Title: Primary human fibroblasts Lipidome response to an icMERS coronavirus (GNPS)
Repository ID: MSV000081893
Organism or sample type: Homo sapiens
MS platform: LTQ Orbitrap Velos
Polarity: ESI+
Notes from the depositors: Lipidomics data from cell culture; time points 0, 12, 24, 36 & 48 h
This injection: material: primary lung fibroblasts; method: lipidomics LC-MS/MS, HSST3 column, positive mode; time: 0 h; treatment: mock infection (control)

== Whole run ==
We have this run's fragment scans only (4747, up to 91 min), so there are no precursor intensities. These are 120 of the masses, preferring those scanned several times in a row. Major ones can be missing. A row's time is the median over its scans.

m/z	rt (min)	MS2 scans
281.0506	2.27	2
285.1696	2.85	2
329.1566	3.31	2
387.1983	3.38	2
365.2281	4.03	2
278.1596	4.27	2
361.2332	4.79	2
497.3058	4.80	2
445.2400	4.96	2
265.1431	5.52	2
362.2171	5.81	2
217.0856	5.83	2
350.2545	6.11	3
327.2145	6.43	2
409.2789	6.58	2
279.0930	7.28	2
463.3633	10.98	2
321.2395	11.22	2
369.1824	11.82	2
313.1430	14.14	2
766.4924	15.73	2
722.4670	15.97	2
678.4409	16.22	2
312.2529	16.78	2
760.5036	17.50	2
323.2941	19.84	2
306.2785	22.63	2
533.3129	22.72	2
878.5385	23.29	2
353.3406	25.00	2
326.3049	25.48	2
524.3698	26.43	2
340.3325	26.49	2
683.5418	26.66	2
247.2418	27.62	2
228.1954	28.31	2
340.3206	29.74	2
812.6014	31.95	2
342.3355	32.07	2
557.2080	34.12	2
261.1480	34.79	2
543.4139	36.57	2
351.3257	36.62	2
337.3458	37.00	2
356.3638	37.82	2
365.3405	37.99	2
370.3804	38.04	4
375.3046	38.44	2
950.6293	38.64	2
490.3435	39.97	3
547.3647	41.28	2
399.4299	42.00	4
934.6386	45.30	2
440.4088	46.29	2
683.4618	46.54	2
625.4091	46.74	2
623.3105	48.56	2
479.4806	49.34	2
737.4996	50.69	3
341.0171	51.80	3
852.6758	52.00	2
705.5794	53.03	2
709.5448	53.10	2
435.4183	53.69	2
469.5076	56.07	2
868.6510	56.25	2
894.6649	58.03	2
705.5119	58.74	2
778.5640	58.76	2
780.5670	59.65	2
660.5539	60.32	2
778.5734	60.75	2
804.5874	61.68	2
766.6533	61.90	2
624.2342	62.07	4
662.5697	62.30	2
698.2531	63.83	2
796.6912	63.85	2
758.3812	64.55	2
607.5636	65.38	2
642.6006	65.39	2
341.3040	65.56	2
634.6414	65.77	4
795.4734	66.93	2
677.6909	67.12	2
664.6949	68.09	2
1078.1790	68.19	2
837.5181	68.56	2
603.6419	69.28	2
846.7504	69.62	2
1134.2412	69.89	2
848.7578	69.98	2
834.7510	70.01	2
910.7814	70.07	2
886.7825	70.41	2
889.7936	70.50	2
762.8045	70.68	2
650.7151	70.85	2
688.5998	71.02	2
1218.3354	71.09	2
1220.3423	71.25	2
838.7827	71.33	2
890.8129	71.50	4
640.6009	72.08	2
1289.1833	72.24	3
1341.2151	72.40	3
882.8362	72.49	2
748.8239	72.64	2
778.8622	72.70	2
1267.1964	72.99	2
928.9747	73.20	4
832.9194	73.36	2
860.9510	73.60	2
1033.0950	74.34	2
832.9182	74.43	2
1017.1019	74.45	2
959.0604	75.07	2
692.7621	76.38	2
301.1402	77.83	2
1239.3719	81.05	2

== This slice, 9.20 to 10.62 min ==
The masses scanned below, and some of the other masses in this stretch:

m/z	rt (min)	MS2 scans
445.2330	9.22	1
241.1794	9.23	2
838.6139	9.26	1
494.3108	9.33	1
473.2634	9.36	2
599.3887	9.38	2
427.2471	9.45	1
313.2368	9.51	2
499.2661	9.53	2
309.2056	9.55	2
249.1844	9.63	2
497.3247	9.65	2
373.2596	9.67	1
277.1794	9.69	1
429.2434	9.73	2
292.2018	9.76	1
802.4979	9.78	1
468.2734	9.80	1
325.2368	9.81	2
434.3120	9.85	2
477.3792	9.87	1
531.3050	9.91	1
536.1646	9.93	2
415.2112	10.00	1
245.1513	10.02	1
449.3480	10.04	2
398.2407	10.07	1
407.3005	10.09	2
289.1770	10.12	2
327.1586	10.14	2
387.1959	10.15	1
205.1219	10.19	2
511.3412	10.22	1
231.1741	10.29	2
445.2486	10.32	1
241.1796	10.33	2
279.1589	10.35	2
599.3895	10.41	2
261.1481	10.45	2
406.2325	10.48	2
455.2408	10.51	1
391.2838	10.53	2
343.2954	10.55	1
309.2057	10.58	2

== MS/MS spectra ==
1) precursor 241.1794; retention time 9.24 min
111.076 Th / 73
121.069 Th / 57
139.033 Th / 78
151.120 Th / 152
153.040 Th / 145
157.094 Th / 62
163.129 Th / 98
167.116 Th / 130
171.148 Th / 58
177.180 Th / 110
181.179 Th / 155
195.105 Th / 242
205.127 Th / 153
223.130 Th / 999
Composition C14H25O3+; not identified further. A better scan would help confirm this. Much of the strong signal is not assigned to this ion.

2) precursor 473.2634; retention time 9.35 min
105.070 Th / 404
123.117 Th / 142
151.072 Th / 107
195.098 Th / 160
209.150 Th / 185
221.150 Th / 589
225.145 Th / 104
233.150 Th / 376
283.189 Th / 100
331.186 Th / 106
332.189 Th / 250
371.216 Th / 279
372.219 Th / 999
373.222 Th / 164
Fragments with one fitting formula: 123.117 C9H15+, 105.070 C8H9+. No formula scored well. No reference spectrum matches.

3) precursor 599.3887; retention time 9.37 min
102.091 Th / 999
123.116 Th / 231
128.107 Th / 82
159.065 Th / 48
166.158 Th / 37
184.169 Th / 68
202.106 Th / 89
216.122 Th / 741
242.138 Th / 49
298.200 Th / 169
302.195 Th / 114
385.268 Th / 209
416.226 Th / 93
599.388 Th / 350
Fragments with one fitting formula: 123.116 C9H15+. Ranked ion formulas (unconfirmed): C31H55N2O9+, score 0.10. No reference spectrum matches.

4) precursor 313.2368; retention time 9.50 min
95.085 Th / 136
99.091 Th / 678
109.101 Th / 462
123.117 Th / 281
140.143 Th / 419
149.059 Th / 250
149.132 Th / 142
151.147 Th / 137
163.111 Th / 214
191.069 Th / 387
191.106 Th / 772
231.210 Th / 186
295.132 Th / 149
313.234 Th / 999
Best ion formula, uncertain: C18H33O4+. This spectrum alone may not be enough to confirm it.

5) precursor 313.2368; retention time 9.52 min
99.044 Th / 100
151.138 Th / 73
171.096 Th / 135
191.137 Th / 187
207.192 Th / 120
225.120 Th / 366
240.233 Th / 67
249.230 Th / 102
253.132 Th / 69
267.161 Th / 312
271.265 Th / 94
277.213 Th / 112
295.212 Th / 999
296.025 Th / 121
Best ion formula, uncertain: C18H33O4+. A better scan would help confirm this. Much of the strong signal is not assigned to this ion.

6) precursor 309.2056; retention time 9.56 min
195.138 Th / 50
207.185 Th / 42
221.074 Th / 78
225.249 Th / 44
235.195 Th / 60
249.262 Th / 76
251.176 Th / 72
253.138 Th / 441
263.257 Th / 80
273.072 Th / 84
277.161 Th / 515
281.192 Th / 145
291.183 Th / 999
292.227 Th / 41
Composition C18H29O4+; not identified further. A better scan would help confirm this. Much of the strong signal is not assigned to this ion.

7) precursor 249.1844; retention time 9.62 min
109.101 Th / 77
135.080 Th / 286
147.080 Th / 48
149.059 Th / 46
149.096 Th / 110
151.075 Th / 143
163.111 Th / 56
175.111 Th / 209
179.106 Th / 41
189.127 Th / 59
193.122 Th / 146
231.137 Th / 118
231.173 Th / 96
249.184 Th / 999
Composition C16H25O2+; not identified further.
Peak formulas, by exact mass: m/z 249.184 C16H25O2+ precursor; m/z 231.173 C16H23O+ (H2O lost); m/z 193.122 C12H17O2+ (C4H8 lost); m/z 189.127 C13H17O+ (C3H8O lost); m/z 179.106 C11H15O2+ (C5H10 lost); m/z 175.111 C12H15O+ (C4H10O lost); m/z 163.111 C11H15O+ (C5H10O lost); m/z 151.075 C9H11O2+ (C7H14 lost); m/z 149.096 C10H13O+; m/z 149.059 C9H9O2+; m/z 147.080 C10H11O+; m/z 135.080 C9H11O+; m/z 109.101 C8H13+

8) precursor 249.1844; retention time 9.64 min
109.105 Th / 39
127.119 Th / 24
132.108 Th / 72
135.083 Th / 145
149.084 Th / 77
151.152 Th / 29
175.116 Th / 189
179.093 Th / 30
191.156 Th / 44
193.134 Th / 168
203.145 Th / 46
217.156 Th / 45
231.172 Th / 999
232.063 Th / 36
Best ion formula, uncertain: C16H25O2+. A better scan would help confirm this.

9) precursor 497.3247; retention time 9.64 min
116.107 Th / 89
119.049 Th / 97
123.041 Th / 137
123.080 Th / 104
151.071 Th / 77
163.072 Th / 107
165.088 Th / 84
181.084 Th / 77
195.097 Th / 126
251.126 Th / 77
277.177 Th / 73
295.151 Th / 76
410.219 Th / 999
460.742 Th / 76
No formula scored well. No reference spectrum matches.

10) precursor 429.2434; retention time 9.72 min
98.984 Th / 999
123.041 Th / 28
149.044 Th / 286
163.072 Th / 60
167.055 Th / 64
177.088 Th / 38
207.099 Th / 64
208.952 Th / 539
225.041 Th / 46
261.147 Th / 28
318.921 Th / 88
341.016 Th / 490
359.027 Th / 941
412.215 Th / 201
Reads as siloxane background ion.

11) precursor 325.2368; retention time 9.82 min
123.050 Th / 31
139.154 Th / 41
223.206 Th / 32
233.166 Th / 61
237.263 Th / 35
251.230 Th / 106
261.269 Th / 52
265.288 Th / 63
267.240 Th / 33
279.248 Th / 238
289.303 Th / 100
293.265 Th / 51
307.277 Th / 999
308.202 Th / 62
Composition C19H33O4+; not identified further. A better scan would help confirm this. Much of the strong signal is not assigned to this ion.

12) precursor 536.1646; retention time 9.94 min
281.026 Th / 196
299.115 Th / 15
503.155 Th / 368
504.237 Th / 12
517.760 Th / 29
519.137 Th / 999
Reads as siloxane background ion. A better scan would help confirm this.

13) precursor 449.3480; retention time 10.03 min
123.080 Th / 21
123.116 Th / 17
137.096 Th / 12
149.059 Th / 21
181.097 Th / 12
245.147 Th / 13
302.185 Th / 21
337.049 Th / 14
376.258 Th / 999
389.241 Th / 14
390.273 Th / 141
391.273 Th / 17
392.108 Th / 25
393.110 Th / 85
Neutral losses: C3H9N to 390.273. Ranked ion formulas (unconfirmed): C25H45N4O3+, score 0.47. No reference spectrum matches.

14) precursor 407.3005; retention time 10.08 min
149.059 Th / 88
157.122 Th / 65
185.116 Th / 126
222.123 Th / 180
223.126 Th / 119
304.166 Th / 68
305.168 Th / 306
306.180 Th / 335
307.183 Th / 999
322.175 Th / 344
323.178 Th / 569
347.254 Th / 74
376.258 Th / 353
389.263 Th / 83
Neutral losses: CH5N to 376.258. No formula scored well. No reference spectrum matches.

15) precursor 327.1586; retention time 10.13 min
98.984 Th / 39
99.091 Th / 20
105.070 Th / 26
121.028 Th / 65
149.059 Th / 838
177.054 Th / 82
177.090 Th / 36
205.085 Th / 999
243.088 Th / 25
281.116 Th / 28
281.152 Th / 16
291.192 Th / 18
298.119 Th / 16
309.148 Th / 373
Composition C20H23O4+; not identified further. Likely class: Organooxygen compounds.
Peak formulas, by exact mass: m/z 309.148 C20H21O3+ (H2O lost); m/z 205.085 C12H13O3+; m/z 177.054 C10H9O3+; m/z 149.059 C9H9O2+; m/z 121.028 C7H5O2+

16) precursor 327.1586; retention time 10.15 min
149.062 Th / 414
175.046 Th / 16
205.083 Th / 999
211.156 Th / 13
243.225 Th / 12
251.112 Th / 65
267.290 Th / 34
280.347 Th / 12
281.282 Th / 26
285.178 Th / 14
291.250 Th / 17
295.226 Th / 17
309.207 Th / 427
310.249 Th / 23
Composition C20H23O4+; not identified further. A better scan would help confirm this. Much of the strong signal is not assigned to this ion.

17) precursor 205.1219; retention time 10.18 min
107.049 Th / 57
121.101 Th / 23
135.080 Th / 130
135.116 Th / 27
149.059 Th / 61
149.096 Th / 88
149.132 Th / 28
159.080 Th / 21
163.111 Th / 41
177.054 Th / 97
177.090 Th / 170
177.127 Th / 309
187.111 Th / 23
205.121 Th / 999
Ion C13H17O2+, likely [M+H]+ of C13H16O2; structure open.
Peak formulas, by exact mass: m/z 205.121 C13H17O2+ precursor; m/z 187.111 C13H15O+ (H2O lost); m/z 177.127 C12H17O+ (CO lost); m/z 177.090 C11H13O2+ (C2H4 lost); m/z 163.111 C11H15O+ (C2H2O lost); m/z 159.080 C11H11O+ (C2H6O lost); m/z 149.132 C11H17+ (C2O2 lost); m/z 149.096 C10H13O+ (C3H4O lost); m/z 149.059 C9H9O2+ (C4H8 lost); m/z 135.116 C10H15+ (C3H2O2 lost); m/z 135.080 C9H11O+ (C4H6O lost); m/z 121.101 C9H13+ (C4H4O2 lost); m/z 107.049 C7H7O+ (C6H10O lost)

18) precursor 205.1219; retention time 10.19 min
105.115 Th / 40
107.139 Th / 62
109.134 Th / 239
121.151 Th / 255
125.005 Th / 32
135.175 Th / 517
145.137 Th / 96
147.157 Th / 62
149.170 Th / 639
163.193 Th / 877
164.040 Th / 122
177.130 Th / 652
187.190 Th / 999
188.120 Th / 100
Composition C13H17O2+; not identified further. A better scan would help confirm this. Much of the strong signal is not assigned to this ion.

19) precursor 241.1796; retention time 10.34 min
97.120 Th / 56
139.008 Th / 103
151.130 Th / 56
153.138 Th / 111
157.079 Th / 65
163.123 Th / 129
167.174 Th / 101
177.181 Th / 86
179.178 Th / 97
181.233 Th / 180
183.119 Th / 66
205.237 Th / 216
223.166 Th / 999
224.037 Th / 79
Best ion formula, uncertain: C14H25O3+.

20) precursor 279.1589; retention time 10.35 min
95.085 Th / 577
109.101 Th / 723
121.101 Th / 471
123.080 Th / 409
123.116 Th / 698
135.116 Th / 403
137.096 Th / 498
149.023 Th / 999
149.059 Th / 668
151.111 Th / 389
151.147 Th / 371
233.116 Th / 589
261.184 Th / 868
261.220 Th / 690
Ion C16H23O4+, likely [M+H]+ of C16H22O4; structure open.
Ranked candidates for C16H22O4 [M+H]+: Dibutyl phthalate, CCCCOC(=O)c1ccccc1C(=O)OCCCC: 27%; Octyl hydrogen phthalate, CCCCCCCCOC(=O)c1ccccc1C(=O)O: 4%; other: 69%
Peak formulas, by exact mass: m/z 233.116 C14H17O3+ (C2H6O lost); m/z 151.147 C11H19+; m/z 151.111 C10H15O+; m/z 149.059 C9H9O2+; m/z 149.023 C8H5O3+; m/z 137.096 C9H13O+; m/z 135.116 C10H15+; m/z 123.116 C9H15+; m/z 123.080 C8H11O+; m/z 121.101 C9H13+; m/z 109.101 C8H13+; m/z 95.085 C7H11+

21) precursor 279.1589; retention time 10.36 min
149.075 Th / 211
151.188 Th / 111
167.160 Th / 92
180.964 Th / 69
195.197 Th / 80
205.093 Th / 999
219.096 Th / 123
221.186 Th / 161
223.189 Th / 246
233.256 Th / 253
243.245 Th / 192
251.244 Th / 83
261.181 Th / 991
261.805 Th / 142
Composition C16H23O4+; not identified further. A better scan would help confirm this. Much of the strong signal is not assigned to this ion.

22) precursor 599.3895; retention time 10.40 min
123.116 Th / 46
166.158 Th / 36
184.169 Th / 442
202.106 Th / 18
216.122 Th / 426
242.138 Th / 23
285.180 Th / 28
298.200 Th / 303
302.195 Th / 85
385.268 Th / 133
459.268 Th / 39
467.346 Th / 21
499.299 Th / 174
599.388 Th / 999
Fragments with one fitting formula: 166.158 C11H20N+, 123.116 C9H15+. No formula scored well. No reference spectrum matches.

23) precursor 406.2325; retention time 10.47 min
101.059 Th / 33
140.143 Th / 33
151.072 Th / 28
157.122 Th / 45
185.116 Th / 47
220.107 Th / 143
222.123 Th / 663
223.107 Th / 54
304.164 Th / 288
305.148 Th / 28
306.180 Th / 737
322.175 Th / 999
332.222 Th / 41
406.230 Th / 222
Ion C21H32N3O5+, likely [M+H]+ of C21H31N3O5; structure open.
Peak formulas, by exact mass: m/z 406.230 C21H32N3O5+ precursor; m/z 332.222 C20H30NO3+ (CH2N2O2 lost); m/z 322.175 C16H24N3O4+ (C5H8O lost); m/z 306.180 C16H24N3O3+; m/z 304.164 C16H22N3O3+; m/z 223.107 C11H15N2O3+; m/z 222.123 C11H16N3O2+; m/z 220.107 C11H14N3O2+; m/z 185.116 C10H17O3+; m/z 157.122 C9H17O2+

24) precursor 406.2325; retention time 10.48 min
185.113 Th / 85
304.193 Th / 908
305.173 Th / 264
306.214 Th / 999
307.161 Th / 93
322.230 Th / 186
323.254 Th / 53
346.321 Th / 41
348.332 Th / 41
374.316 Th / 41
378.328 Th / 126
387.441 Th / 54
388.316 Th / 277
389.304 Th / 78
Composition C21H32N3O5+; not identified further. A better scan would help confirm this.

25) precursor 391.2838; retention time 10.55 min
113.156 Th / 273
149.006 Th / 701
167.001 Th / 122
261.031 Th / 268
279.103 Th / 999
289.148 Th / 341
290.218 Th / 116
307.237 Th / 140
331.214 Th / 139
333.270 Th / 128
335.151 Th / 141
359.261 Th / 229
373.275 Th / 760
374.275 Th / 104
Best ion formula, uncertain: C24H39O4+. Much of the strong signal is not assigned to this ion.

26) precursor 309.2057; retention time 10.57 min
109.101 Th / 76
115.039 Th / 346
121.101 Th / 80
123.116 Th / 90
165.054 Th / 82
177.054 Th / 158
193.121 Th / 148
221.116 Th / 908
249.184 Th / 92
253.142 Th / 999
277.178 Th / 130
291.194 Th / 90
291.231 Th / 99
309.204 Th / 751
Composition C18H29O4+; not identified further.
Peak formulas, by exact mass: m/z 309.204 C18H29O4+ precursor; m/z 291.194 C18H27O3+ (H2O lost); m/z 277.178 C17H25O3+ (CH4O lost); m/z 253.142 C14H21O4+ (C4H8 lost); m/z 249.184 C16H25O2+ (C2H4O2 lost); m/z 221.116 C13H17O3+ (C5H12O lost); m/z 193.121 C12H17O2+; m/z 165.054 C9H9O3+; m/z 123.116 C9H15+; m/z 121.101 C9H13+; m/z 115.039 C5H7O3+; m/z 109.101 C8H13+

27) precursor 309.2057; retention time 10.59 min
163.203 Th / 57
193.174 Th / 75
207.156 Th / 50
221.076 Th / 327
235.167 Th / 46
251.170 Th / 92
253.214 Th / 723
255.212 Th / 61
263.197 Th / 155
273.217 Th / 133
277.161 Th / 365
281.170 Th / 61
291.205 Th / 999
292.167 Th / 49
Composition C18H29O4+; not identified further. A better scan would help confirm this. Much of the strong signal is not assigned to this ion.

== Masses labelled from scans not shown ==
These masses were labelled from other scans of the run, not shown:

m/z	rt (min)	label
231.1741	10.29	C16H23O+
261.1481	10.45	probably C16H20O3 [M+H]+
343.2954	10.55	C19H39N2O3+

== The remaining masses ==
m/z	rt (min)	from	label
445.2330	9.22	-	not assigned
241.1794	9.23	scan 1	probably C14H25O3+ (the spectrum may be mixed)
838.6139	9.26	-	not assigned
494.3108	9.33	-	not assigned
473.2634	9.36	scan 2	not assigned
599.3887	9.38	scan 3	not assigned
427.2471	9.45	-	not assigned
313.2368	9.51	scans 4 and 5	tentatively C18H33O4+
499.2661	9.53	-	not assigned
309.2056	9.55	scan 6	probably C18H29O4+ (the spectrum may be mixed)
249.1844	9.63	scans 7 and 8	C16H25O2+
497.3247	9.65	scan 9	not assigned
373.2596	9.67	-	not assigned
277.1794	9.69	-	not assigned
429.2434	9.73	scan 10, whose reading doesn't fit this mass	not assigned
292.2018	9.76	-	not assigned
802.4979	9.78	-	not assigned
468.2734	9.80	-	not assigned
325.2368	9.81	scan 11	probably C19H33O4+ (the spectrum may be mixed)
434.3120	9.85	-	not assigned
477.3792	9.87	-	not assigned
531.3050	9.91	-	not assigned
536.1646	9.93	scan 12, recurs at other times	probably a siloxane background ion (perhaps background, or a peak's tail)
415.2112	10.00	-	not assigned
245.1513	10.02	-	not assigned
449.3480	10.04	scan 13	not assigned
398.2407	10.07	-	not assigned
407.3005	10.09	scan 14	not assigned
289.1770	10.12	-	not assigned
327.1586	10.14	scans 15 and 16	C20H23O4+
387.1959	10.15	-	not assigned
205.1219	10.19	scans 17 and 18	probably C13H16O2 [M+H]+
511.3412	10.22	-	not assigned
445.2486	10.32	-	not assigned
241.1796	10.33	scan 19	tentatively C14H25O3+
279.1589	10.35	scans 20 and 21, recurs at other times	probably C16H22O4 [M+H]+ (perhaps background, or a peak's tail)
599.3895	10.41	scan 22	not assigned
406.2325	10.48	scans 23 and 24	probably C21H31N3O5 [M+H]+
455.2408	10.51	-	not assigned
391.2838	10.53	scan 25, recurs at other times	tentatively C24H39O4+ (the spectrum may be mixed) (perhaps background, or a peak's tail)
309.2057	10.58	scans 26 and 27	C18H29O4+